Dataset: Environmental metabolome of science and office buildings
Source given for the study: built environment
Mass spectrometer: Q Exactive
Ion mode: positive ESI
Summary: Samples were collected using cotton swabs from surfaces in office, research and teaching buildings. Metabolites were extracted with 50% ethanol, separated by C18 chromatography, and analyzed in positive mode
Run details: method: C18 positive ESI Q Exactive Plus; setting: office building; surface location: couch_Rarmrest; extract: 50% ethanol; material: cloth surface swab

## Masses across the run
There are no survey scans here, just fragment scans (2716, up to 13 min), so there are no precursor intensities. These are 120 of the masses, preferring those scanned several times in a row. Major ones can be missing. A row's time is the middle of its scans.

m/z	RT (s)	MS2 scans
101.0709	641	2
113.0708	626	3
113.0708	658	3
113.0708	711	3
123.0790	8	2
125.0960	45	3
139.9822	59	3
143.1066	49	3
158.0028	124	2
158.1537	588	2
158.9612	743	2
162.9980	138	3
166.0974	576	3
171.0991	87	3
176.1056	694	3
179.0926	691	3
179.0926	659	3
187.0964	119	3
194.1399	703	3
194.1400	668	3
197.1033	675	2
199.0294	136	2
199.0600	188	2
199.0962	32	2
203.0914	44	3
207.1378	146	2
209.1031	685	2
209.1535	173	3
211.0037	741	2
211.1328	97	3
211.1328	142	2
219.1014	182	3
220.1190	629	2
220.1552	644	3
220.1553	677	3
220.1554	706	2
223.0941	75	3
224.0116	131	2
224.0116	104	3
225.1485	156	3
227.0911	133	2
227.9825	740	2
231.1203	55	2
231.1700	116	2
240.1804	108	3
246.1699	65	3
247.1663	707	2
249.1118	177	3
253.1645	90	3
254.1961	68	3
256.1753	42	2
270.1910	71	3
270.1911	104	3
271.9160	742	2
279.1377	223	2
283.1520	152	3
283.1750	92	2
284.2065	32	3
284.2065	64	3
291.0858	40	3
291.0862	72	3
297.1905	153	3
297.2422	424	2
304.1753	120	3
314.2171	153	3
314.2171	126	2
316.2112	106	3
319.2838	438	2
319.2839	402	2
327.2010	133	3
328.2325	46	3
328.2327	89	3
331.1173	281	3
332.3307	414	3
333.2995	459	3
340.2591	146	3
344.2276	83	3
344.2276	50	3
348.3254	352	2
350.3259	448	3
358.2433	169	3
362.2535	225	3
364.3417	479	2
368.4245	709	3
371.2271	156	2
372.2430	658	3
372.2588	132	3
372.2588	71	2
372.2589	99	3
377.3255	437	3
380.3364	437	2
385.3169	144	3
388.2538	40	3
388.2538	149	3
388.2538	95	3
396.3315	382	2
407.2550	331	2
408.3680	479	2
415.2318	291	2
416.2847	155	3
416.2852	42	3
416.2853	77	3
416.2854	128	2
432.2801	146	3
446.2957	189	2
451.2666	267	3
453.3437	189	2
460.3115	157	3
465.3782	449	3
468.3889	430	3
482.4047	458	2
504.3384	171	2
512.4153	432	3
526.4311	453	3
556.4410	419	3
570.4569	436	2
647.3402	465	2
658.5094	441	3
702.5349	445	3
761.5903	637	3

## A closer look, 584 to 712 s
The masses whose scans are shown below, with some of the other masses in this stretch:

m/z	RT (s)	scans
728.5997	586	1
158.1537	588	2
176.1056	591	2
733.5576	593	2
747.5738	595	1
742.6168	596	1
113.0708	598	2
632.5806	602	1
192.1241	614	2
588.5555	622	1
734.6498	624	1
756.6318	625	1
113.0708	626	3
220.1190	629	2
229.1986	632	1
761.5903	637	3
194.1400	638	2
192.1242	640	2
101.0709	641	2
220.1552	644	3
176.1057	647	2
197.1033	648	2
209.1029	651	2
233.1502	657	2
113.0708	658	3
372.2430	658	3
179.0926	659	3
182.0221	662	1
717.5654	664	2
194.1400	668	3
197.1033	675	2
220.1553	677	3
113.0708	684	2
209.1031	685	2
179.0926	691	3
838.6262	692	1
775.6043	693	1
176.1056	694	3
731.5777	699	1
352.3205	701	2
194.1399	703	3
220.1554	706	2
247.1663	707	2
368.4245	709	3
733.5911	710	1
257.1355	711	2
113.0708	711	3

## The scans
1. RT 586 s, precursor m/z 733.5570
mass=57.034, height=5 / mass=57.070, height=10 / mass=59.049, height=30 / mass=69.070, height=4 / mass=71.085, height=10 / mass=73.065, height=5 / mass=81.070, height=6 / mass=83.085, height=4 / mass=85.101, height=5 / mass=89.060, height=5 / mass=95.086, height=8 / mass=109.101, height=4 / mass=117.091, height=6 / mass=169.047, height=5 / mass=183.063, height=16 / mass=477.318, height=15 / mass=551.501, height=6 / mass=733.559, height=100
Ion formula probably C42H78NaO8+.
Annotated peaks: m/z 733.559 C42H78NaO8+ (precursor); m/z 477.318 C26H46NaO6+; m/z 183.063 C7H12NaO4+; m/z 169.047 C6H10NaO4+; m/z 117.091 C6H13O2+; m/z 109.101 C8H13+; m/z 95.086 C7H11+; m/z 85.101 C6H13+; m/z 83.085 C6H11+; m/z 81.070 C6H9+; m/z 73.065 C4H9O+; m/z 71.085 C5H11+; m/z 69.070 C5H9+; m/z 59.049 C3H7O+; m/z 57.070 C4H9+; m/z 57.034 C3H5O+

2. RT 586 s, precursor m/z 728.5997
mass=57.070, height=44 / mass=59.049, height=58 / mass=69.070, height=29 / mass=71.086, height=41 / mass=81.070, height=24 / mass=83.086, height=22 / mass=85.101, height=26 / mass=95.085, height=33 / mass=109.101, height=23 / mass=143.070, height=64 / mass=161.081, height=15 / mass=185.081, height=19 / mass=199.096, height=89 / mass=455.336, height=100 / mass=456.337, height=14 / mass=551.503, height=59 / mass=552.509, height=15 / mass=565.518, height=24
Ion formula probably C42H82NO8+.
Annotated peaks: m/z 565.518 C36H69O4+; m/z 551.503 C35H67O4+; m/z 455.336 C26H47O6+; m/z 199.096 C10H15O4+; m/z 185.081 C9H13O4+; m/z 161.081 C7H13O4+; m/z 143.070 C7H11O3+; m/z 109.101 C8H13+; m/z 95.085 C7H11+; m/z 85.101 C6H13+; m/z 83.086 C6H11+; m/z 81.070 C6H9+; m/z 71.086 C5H11+; m/z 69.070 C5H9+; m/z 59.049 C3H7O+; m/z 57.070 C4H9+

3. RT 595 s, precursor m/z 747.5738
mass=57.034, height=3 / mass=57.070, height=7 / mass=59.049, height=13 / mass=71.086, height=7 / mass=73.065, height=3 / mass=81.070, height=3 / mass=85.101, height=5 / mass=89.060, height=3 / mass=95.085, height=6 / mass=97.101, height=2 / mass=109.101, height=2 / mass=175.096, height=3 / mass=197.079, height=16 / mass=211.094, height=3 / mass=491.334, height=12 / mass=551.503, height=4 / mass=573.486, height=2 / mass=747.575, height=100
Ion formula probably C43H80NaO8+.
Annotated peaks: m/z 747.575 C43H80NaO8+ (precursor); m/z 551.503 C35H67O4+; m/z 491.334 C27H48NaO6+; m/z 211.094 C9H16NaO4+; m/z 197.079 C8H14NaO4+; m/z 175.096 C8H15O4+; m/z 109.101 C8H13+; m/z 97.101 C7H13+; m/z 95.085 C7H11+; m/z 85.101 C6H13+; m/z 81.070 C6H9+; m/z 73.065 C4H9O+; m/z 71.086 C5H11+; m/z 59.049 C3H7O+; m/z 57.070 C4H9+; m/z 57.034 C3H5O+

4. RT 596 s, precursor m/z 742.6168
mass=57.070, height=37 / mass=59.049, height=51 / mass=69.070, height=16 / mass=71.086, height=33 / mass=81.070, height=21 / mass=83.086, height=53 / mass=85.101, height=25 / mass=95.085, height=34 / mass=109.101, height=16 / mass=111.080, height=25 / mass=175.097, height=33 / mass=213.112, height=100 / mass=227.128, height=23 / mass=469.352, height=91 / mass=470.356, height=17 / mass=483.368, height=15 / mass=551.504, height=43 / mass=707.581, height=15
Likely formula C43H80O8 ([M+NH4]+, ion C43H84NO8+). Estimated probability 0.96.
Annotated peaks: m/z 707.581 C43H79O7+ loss of H2O + NH3; m/z 551.504 C35H67O4+; m/z 483.368 C28H51O6+; m/z 469.352 C27H49O6+; m/z 227.128 C12H19O4+; m/z 213.112 C11H17O4+; m/z 175.097 C8H15O4+; m/z 111.080 C7H11O+; m/z 109.101 C8H13+; m/z 95.085 C7H11+; m/z 85.101 C6H13+; m/z 83.086 C6H11+; m/z 81.070 C6H9+; m/z 71.086 C5H11+; m/z 69.070 C5H9+; m/z 59.049 C3H7O+; m/z 57.070 C4H9+

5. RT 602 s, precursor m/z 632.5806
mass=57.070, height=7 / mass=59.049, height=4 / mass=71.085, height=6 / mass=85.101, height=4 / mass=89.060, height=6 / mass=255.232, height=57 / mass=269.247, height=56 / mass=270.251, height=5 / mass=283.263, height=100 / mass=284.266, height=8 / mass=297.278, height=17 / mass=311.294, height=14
Likely formula C37H74O6 ([M+NH4]+, ion C37H78NO6+). Estimated probability 0.82.
Annotated peaks: m/z 311.294 C20H39O2+; m/z 297.278 C19H37O2+; m/z 283.263 C18H35O2+; m/z 269.247 C17H33O2+; m/z 255.232 C16H31O2+; m/z 85.101 C6H13+; m/z 71.085 C5H11+; m/z 59.049 C3H7O+; m/z 57.070 C4H9+
Candidates for C37H74O6 [M+NH4]+, with the chance of each: 14% CCCCCCCCCCCCCCCCCCCCCCCCCCCCC(=O)OCCOCCOCCOCCO (in silico); 9% CCCCCCCCCCCCCCCC(=O)OCCOCCOCCOCCOCCCCCCCCCCCCC; 77% not listed

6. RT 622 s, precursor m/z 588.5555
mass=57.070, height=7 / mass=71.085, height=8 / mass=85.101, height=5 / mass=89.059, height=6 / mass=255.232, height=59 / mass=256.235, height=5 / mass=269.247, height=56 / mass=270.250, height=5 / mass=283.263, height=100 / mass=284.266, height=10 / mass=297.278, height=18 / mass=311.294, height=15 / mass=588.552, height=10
A weak lead: MG 32:0;O, C35H70O5, [M+NH4]+. Estimated probability 0.54.
Annotated peaks: m/z 588.552 C35H74NO5+ (precursor); m/z 311.294 C20H39O2+; m/z 297.278 C19H37O2+; m/z 283.263 C18H35O2+; m/z 269.247 C17H33O2+; m/z 255.232 C16H31O2+; m/z 85.101 C6H13+; m/z 71.085 C5H11+; m/z 57.070 C4H9+

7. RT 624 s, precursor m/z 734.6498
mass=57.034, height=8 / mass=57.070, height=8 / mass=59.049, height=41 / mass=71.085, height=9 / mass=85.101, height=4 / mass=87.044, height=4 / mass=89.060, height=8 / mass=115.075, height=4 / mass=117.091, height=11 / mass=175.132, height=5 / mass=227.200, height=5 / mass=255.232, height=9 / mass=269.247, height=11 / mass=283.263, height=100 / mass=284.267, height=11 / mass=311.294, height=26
Ranked ion formulas (unconfirmed): C42H88NO8+, score 0.69. Assuming C42H88NO8+: fragment formulas: 311.294 C20H39O2+, 283.263 C18H35O2+, 269.247 C17H33O2+, 255.232 C16H31O2+, 227.200 C14H27O2+, 175.132 C9H19O3+, 117.091 C6H13O2+, 115.075 C6H11O2+, 87.044 C4H7O2+, 85.101 C6H13+, 71.085 C5H11+, 59.049 C3H7O+, 57.070 C4H9+, 57.034 C3H5O+.

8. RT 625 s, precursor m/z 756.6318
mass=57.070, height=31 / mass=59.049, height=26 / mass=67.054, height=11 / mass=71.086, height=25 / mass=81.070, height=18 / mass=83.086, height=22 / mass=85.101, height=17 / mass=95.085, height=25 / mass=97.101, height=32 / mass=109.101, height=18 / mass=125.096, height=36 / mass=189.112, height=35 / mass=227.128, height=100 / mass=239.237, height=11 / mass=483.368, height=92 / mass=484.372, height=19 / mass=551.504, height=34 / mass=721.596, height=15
Ion formula probably C44H86NO8+.
Annotated peaks: m/z 721.596 C44H81O7+ loss of H2O + NH3; m/z 551.504 C35H67O4+; m/z 483.368 C28H51O6+; m/z 239.237 C16H31O+; m/z 227.128 C12H19O4+; m/z 189.112 C9H17O4+; m/z 125.096 C8H13O+; m/z 109.101 C8H13+; m/z 97.101 C7H13+; m/z 95.085 C7H11+; m/z 85.101 C6H13+; m/z 83.086 C6H11+; m/z 81.070 C6H9+; m/z 71.086 C5H11+; m/z 67.054 C5H7+; m/z 59.049 C3H7O+; m/z 57.070 C4H9+

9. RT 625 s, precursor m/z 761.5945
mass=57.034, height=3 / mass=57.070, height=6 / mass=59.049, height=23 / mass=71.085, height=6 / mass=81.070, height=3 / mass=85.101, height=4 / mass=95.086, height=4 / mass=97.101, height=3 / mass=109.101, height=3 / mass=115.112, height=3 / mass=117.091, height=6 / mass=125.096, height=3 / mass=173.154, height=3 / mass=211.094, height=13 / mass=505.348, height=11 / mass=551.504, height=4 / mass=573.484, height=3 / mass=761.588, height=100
By mass alone: 173.154 C10H21O2+, 125.096 C8H13O+, 117.091 C6H13O2+, 115.112 C7H15O+, 109.101 C8H13+, 97.101 C7H13+, 95.086 C7H11+, 85.101 C6H13+, 81.070 C6H9+, 71.085 C5H11+, 59.049 C3H7O+, 57.070 C4H9+, 57.034 C3H5O+.

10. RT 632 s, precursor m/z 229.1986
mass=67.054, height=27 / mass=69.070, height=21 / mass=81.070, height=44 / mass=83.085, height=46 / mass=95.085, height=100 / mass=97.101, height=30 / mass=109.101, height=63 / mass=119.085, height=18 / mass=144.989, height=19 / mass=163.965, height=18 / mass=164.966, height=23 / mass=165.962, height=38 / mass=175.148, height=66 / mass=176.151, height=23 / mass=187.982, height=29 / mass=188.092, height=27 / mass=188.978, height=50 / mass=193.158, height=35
Ion formula probably C13H26NO2+. What was isolated is the M+1 isotope of that ion. Estimated probability 0.82.

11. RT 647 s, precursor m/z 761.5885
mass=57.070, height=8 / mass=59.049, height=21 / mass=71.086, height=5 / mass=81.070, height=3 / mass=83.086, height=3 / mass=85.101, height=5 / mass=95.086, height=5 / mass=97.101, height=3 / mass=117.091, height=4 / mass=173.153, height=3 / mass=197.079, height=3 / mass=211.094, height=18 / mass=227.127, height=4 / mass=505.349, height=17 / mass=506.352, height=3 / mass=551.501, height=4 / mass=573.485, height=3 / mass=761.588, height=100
Ion formula probably C44H82NaO8+.
Annotated peaks: m/z 761.588 C44H82NaO8+ (precursor); m/z 573.485 C35H66NaO4+; m/z 551.501 C33H68NaO4+; m/z 505.349 C28H50NaO6+; m/z 227.127 C12H19O4+; m/z 211.094 C9H16NaO4+; m/z 197.079 C8H14NaO4+; m/z 173.153 C10H21O2+; m/z 117.091 C6H13O2+; m/z 97.101 C7H13+; m/z 95.086 C7H11+; m/z 85.101 C6H13+; m/z 83.086 C6H11+; m/z 81.070 C6H9+; m/z 71.086 C5H11+; m/z 59.049 C3H7O+; m/z 57.070 C4H9+

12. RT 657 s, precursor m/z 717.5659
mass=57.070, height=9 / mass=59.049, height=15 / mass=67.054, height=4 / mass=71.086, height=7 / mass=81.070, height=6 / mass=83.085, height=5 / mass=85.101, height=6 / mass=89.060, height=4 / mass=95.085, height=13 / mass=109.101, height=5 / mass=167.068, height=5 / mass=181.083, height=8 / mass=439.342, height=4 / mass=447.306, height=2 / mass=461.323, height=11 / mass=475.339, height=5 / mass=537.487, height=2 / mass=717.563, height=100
By mass alone: 109.101 C8H13+, 95.085 C7H11+, 89.060 C4H9O2+, 85.101 C6H13+, 83.085 C6H11+, 81.070 C6H9+, 71.086 C5H11+, 67.054 C5H7+, 59.049 C3H7O+, 57.070 C4H9+. Often a marker: 89.060 (polyethylene glycol unit); isomers are possible.

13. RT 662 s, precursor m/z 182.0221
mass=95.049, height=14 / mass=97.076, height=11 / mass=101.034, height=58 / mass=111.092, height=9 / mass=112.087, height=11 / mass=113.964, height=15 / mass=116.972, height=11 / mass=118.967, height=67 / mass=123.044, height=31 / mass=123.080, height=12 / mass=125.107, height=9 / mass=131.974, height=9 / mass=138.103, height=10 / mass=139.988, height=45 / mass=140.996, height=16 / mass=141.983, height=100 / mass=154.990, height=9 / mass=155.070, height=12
By mass alone: 101.034 C3H5N2O2+.

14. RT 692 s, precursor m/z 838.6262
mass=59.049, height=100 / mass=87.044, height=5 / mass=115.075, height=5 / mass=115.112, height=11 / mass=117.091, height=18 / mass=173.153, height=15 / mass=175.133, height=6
By mass alone: 173.153 C10H21O2+, 117.091 C6H13O2+, 115.112 C7H15O+, 115.075 C6H11O2+, 59.049 C3H7O+.

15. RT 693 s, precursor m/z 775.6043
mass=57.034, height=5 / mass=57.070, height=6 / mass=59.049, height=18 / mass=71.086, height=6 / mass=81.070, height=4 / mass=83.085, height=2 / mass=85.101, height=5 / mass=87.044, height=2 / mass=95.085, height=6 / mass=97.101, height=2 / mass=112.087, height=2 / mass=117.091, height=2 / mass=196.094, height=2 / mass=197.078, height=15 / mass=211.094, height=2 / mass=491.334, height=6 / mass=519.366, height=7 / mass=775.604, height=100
By mass alone: 117.091 C6H13O2+, 112.087 C5H10N3+, 97.101 C7H13+, 95.085 C7H11+, 87.044 C4H7O2+, 85.101 C6H13+, 83.085 C6H11+, 81.070 C6H9+, 71.086 C5H11+, 59.049 C3H7O+, 57.070 C4H9+, 57.034 C3H5O+.

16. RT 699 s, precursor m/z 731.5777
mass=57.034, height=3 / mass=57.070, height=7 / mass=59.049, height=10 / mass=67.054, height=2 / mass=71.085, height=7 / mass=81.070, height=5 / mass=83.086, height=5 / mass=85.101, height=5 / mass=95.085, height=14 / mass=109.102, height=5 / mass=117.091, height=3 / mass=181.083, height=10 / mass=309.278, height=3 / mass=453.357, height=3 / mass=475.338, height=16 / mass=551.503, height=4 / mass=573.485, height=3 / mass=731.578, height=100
Ion formula probably C43H80NaO7+.
Annotated peaks: m/z 731.578 C43H80NaO7+ (precursor); m/z 551.503 C35H67O4+; m/z 475.338 C27H48NaO5+; m/z 453.357 C27H49O5+; m/z 309.278 C20H37O2+; m/z 181.083 C8H14NaO3+; m/z 117.091 C6H13O2+; m/z 109.102 C8H13+; m/z 95.085 C7H11+; m/z 85.101 C6H13+; m/z 83.086 C6H11+; m/z 81.070 C6H9+; m/z 71.085 C5H11+; m/z 67.054 C5H7+; m/z 59.049 C3H7O+; m/z 57.070 C4H9+; m/z 57.034 C3H5O+

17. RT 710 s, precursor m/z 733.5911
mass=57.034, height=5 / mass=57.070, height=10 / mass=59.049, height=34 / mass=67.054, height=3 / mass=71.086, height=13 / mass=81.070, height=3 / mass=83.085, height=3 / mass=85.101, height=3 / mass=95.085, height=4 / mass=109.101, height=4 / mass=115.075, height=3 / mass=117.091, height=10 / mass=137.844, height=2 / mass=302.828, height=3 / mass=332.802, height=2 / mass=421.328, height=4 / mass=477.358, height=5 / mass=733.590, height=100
By mass alone: 117.091 C6H13O2+, 115.075 C6H11O2+, 109.101 C8H13+, 95.085 C7H11+, 85.101 C6H13+, 83.085 C6H11+, 81.070 C6H9+, 71.086 C5H11+, 67.054 C5H7+, 59.049 C3H7O+, 57.070 C4H9+, 57.034 C3H5O+. Ranked ion formulas (unconfirmed): C52H77O2+, score 0.45.

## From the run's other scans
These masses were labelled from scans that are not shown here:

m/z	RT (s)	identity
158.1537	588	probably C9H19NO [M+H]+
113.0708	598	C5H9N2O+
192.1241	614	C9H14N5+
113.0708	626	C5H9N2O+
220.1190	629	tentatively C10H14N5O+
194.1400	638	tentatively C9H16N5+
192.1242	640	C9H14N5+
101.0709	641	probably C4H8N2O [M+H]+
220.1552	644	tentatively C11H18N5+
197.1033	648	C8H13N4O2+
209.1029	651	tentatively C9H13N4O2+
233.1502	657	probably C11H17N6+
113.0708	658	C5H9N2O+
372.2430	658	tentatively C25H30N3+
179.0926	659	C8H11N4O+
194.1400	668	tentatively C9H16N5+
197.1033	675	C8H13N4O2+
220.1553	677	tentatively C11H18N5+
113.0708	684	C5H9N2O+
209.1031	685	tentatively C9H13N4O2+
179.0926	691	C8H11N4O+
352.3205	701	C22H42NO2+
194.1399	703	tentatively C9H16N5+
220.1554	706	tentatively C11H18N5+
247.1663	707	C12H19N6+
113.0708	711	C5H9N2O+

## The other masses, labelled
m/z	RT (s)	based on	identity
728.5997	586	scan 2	tentatively C42H82NO8+
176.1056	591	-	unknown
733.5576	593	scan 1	tentatively C42H78NaO8+
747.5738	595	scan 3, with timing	probably [M+Na]+ of the molecule that gives 742.6168 (C43H80O8)
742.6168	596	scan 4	probably C43H80O8 [M+NH4]+
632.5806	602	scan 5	probably C37H74O6 [M+NH4]+
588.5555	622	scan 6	tentatively MG 32:0;O, C35H70O5 [M+NH4]+
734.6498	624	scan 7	unknown
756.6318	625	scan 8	tentatively C44H86NO8+
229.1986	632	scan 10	perhaps an isotope peak of C13H26NO2+
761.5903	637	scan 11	tentatively C44H82NaO8+
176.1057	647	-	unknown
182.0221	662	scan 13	unknown
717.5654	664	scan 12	unknown
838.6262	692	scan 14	unknown
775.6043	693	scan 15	unknown
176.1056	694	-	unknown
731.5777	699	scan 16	tentatively C43H80NaO7+
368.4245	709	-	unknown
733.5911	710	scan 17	unknown
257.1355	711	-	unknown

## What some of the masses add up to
- At 596 s, 2 masses probably come from one molecule, C43H80O8: 742.6168 [M+NH4]+ and 747.5738 [M+Na]+.